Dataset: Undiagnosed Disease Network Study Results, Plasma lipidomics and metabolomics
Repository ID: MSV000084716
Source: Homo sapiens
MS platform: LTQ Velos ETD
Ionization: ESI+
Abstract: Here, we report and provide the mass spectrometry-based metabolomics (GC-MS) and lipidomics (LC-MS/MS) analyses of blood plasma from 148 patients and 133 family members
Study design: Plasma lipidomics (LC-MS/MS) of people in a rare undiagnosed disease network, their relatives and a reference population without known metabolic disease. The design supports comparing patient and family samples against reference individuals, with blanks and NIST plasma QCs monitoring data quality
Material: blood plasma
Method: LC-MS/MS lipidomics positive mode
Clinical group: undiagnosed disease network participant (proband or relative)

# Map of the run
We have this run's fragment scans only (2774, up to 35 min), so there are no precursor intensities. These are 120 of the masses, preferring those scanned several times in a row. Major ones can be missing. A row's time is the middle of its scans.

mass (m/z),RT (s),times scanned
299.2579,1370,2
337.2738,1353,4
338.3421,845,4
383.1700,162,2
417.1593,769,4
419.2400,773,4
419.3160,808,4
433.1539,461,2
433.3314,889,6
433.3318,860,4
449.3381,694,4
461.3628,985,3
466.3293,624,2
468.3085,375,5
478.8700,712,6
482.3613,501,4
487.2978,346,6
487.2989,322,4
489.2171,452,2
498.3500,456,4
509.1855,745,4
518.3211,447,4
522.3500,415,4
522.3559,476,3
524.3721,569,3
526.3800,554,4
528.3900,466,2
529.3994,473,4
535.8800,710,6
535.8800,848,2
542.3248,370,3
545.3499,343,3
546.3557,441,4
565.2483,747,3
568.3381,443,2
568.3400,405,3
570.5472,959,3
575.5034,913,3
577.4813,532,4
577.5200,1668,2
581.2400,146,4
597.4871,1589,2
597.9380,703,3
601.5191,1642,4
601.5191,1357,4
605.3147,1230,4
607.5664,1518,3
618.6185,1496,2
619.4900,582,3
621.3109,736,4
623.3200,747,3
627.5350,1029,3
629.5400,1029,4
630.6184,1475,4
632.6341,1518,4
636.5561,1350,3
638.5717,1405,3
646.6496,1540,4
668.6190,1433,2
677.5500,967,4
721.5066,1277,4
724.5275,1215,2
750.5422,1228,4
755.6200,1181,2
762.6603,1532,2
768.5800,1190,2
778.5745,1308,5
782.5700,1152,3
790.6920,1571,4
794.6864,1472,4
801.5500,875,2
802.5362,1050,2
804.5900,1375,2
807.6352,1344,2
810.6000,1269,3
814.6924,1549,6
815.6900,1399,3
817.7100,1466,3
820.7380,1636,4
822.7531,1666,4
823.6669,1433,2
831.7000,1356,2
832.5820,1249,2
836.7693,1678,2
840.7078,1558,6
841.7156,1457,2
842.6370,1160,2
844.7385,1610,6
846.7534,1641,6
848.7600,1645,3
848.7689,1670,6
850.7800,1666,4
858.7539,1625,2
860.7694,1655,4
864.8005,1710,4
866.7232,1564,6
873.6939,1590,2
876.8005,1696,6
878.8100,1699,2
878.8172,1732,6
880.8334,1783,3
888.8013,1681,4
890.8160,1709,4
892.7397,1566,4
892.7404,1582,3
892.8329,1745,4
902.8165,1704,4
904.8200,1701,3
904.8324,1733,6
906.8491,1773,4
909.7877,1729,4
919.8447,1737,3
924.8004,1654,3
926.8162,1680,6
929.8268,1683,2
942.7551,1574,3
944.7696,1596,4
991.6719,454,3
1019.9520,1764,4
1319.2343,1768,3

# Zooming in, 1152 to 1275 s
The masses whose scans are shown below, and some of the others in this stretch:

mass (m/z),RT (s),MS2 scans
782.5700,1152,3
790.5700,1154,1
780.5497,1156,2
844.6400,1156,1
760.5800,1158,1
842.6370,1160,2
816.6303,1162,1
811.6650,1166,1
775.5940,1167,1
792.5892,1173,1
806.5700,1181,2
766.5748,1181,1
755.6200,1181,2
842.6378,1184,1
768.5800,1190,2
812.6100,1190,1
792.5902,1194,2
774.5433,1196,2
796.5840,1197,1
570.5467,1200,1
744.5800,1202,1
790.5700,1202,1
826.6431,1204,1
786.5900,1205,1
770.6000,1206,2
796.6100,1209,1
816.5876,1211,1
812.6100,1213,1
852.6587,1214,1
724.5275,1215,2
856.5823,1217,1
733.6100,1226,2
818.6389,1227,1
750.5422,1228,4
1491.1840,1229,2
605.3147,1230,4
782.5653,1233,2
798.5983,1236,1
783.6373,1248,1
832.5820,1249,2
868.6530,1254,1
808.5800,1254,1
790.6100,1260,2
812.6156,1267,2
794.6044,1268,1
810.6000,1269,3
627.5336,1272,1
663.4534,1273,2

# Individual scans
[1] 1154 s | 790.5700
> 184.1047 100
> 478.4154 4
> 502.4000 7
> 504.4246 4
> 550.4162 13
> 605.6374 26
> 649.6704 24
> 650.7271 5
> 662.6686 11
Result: Tentative composition C46H81NO7P+. This scan alone may not settle the call. Much of the strong signal is not assigned to this ion.

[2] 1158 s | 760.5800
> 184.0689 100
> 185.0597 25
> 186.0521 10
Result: Tentative composition C42H83NO8P+. Another ion of the same compound would help confirm this.

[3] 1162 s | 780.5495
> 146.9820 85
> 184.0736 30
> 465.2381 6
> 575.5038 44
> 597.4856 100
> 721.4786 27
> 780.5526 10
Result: Ion C42H80NNaO8P+, likely [M+Na]+ of C42H80NO8P; structure open. Class: Glycerophospholipids.
Peaks:
  780.5526 C42H80NNaO8P+ precursor
  721.4786 C39H71NaO8P+ (C3H9N lost)
  465.2381 C23H39NaO6P+
  146.9820 C2H5NaO4P+

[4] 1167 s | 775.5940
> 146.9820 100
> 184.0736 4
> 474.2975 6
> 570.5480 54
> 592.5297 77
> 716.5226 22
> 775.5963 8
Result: Tentative composition C42H84N2O8P+. This scan alone may not settle the call.
Peaks:
  775.5963 C42H84N2O8P+ precursor
  716.5226 C39H75NO8P+ (C3H9N lost)
  592.5297 C37H70NO4+
  474.2975 C24H45NO6P+
  184.0736 C5H15NO4P+

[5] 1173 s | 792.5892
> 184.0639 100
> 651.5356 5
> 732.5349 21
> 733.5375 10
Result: Likely the lipid PC 38:4 (C46H84NO8P, [M+H-H2O]+). This scan alone may not settle the call.
Peaks:
  732.5349 C43H75NO6P+ (C3H8O lost)

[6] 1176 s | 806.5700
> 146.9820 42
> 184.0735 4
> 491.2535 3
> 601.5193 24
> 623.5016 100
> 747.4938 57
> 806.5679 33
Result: Likely the lipid PC 36:3 (C44H82NO8P, [M+Na]+).
Peaks:
  806.5679 C44H82NNaO8P+ precursor
  747.4938 C41H73NaO8P+ (C3H9N lost)
  146.9820 C2H5NaO4P+

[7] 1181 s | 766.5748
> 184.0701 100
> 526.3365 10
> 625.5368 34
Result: Ion formula C44H81NO7P+; adduct and structure open.

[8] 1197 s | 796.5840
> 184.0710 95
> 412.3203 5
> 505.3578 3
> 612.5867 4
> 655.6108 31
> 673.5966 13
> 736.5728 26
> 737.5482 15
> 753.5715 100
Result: Tentative composition C45H83NO8P+.

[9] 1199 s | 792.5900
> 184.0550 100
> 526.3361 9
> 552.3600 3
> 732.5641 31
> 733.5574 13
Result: Tentative composition C46H83NO7P+. This scan alone may not settle the call. Much of the strong signal is not assigned to this ion.

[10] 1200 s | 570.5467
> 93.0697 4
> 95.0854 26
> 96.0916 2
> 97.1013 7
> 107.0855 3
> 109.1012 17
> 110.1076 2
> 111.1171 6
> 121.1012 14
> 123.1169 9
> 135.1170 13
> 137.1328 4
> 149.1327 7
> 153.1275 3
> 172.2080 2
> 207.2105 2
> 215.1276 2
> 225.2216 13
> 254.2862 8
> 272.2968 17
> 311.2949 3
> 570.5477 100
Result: Low-mass fragments fit 153.1275 C10H17O+, 149.1327 C11H17+, 137.1328 C10H17+, 135.1170 C10H15+, 123.1169 C9H15+, 121.1012 C9H13+, 111.1171 C8H15+, 109.1012 C8H13+, 107.0855 C8H11+, 97.1013 C7H13+, 95.0854 C7H11+, 93.0697 C7H9+.

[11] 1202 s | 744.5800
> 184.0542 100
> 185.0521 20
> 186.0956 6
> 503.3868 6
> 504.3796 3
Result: Tentative composition C42H81NO7P+. What was isolated is the M+2 isotope of that ion.

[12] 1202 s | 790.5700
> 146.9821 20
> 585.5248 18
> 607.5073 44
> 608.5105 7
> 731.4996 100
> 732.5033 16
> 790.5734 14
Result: Ion C44H82NNaO7P+, likely [M+Na]+ of C44H82NO7P; structure open. Class: Glycerophospholipids.
Peaks:
  790.5734 C44H82NNaO7P+ precursor
  731.4996 C41H73NaO7P+ (C3H9N lost)
  146.9821 C2H5NaO4P+

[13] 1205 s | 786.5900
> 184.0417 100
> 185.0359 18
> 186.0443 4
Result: Tentative composition C44H83NO8P+. What was isolated is the M+2 isotope of that ion.

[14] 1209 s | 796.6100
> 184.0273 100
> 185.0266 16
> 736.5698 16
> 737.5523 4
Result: Tentative composition C46H85NO7P+. What was isolated is the M+2 isotope of that ion.

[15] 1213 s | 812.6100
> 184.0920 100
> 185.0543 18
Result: Tentative composition C46H85NO8P+. What was isolated is the M+2 isotope of that ion.

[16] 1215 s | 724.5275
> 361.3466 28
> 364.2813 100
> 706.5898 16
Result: Tentative composition C41H75NO7P+. This scan alone may not settle the call.

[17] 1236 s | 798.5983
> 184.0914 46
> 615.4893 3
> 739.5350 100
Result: Tentative composition C45H85NO8P+. This scan alone may not settle the call. Much of the strong signal is not assigned to this ion.

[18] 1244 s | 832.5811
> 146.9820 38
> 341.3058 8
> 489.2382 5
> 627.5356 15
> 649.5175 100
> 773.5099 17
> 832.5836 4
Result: A weak lead: PC 38:4, C46H84NO8P, [M+Na]+.
Peaks:
  832.5836 C46H84NNaO8P+ precursor
  773.5099 C43H75NaO8P+ (C3H9N lost)
  489.2382 C25H39NaO6P+
  341.3058 C21H41O3+
  146.9820 C2H5NaO4P+

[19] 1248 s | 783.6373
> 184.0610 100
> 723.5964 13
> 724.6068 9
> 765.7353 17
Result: Tentative composition C45H88N2O6P+. This scan alone may not settle the call.

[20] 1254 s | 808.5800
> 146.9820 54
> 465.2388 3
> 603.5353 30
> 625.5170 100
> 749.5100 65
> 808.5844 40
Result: Tentative composition C44H84NNaO8P+. Class: Glycerophospholipids.
Peaks:
  808.5844 C44H84NNaO8P+ precursor
  749.5100 C41H75NaO8P+ (C3H9N lost)
  146.9820 C2H5NaO4P+

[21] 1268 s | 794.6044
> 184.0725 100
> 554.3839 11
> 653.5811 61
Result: Tentative composition C46H85NO7P+. Class: Glycerophospholipids.
Peaks:
  184.0725 C5H15NO4P+

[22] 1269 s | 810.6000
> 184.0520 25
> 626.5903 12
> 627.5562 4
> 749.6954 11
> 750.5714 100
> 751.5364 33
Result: Tentative composition C46H85NO8P+. This scan alone may not settle the call. Much of the strong signal is not assigned to this ion.

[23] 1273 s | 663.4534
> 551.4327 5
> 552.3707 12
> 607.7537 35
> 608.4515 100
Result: Ion formula C42H64O4P+; adduct and structure open. This scan alone may not settle the call. Much of the strong signal is not assigned to this ion.

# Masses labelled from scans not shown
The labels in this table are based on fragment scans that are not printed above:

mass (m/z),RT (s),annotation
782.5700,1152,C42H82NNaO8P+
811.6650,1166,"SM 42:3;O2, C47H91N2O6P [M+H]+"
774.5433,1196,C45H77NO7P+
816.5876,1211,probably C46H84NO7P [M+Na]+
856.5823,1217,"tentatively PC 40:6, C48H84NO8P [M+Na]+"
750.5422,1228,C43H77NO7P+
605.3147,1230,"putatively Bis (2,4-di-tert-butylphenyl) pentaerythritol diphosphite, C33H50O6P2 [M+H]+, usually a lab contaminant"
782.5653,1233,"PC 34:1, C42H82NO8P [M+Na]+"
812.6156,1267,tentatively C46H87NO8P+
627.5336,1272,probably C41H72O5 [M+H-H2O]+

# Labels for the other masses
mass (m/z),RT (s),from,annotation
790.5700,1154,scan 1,tentatively C46H81NO7P+ (the spectrum may be mixed)
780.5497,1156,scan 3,probably C42H80NO8P [M+Na]+
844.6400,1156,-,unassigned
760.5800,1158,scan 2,tentatively C42H83NO8P+
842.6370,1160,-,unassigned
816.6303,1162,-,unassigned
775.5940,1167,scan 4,tentatively C42H84N2O8P+
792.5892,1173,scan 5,"likely PC 38:4, C46H84NO8P [M+H-H2O]+"
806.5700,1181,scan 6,"likely PC 36:3, C44H82NO8P [M+Na]+"
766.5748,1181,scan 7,probably C44H81NO7P+
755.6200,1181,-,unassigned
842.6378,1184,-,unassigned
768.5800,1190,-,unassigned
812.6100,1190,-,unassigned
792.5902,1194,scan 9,tentatively C46H83NO7P+ (the spectrum may be mixed)
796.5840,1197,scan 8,tentatively C45H83NO8P+
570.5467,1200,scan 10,unassigned
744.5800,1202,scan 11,perhaps an isotope peak of C42H81NO7P+
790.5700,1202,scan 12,probably C44H82NO7P [M+Na]+
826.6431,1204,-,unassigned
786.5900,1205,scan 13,perhaps an isotope peak of C44H83NO8P+
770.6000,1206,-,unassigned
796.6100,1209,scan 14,perhaps an isotope peak of C46H85NO7P+
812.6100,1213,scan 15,perhaps an isotope peak of C46H85NO8P+
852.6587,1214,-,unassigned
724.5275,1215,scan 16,tentatively C41H75NO7P+
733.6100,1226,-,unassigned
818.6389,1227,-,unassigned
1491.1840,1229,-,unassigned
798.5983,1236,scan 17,tentatively C45H85NO8P+ (the spectrum may be mixed)
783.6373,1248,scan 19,tentatively C45H88N2O6P+
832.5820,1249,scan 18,"tentatively PC 38:4, C46H84NO8P [M+Na]+"
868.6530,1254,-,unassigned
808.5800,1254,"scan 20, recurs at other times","tentatively C44H84NNaO8P+ (perhaps background, or a peak's tail)"
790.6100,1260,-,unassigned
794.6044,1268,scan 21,tentatively C46H85NO7P+
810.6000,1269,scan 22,tentatively C46H85NO8P+ (the spectrum may be mixed)
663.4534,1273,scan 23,probably C42H64O4P+ (the spectrum may be mixed)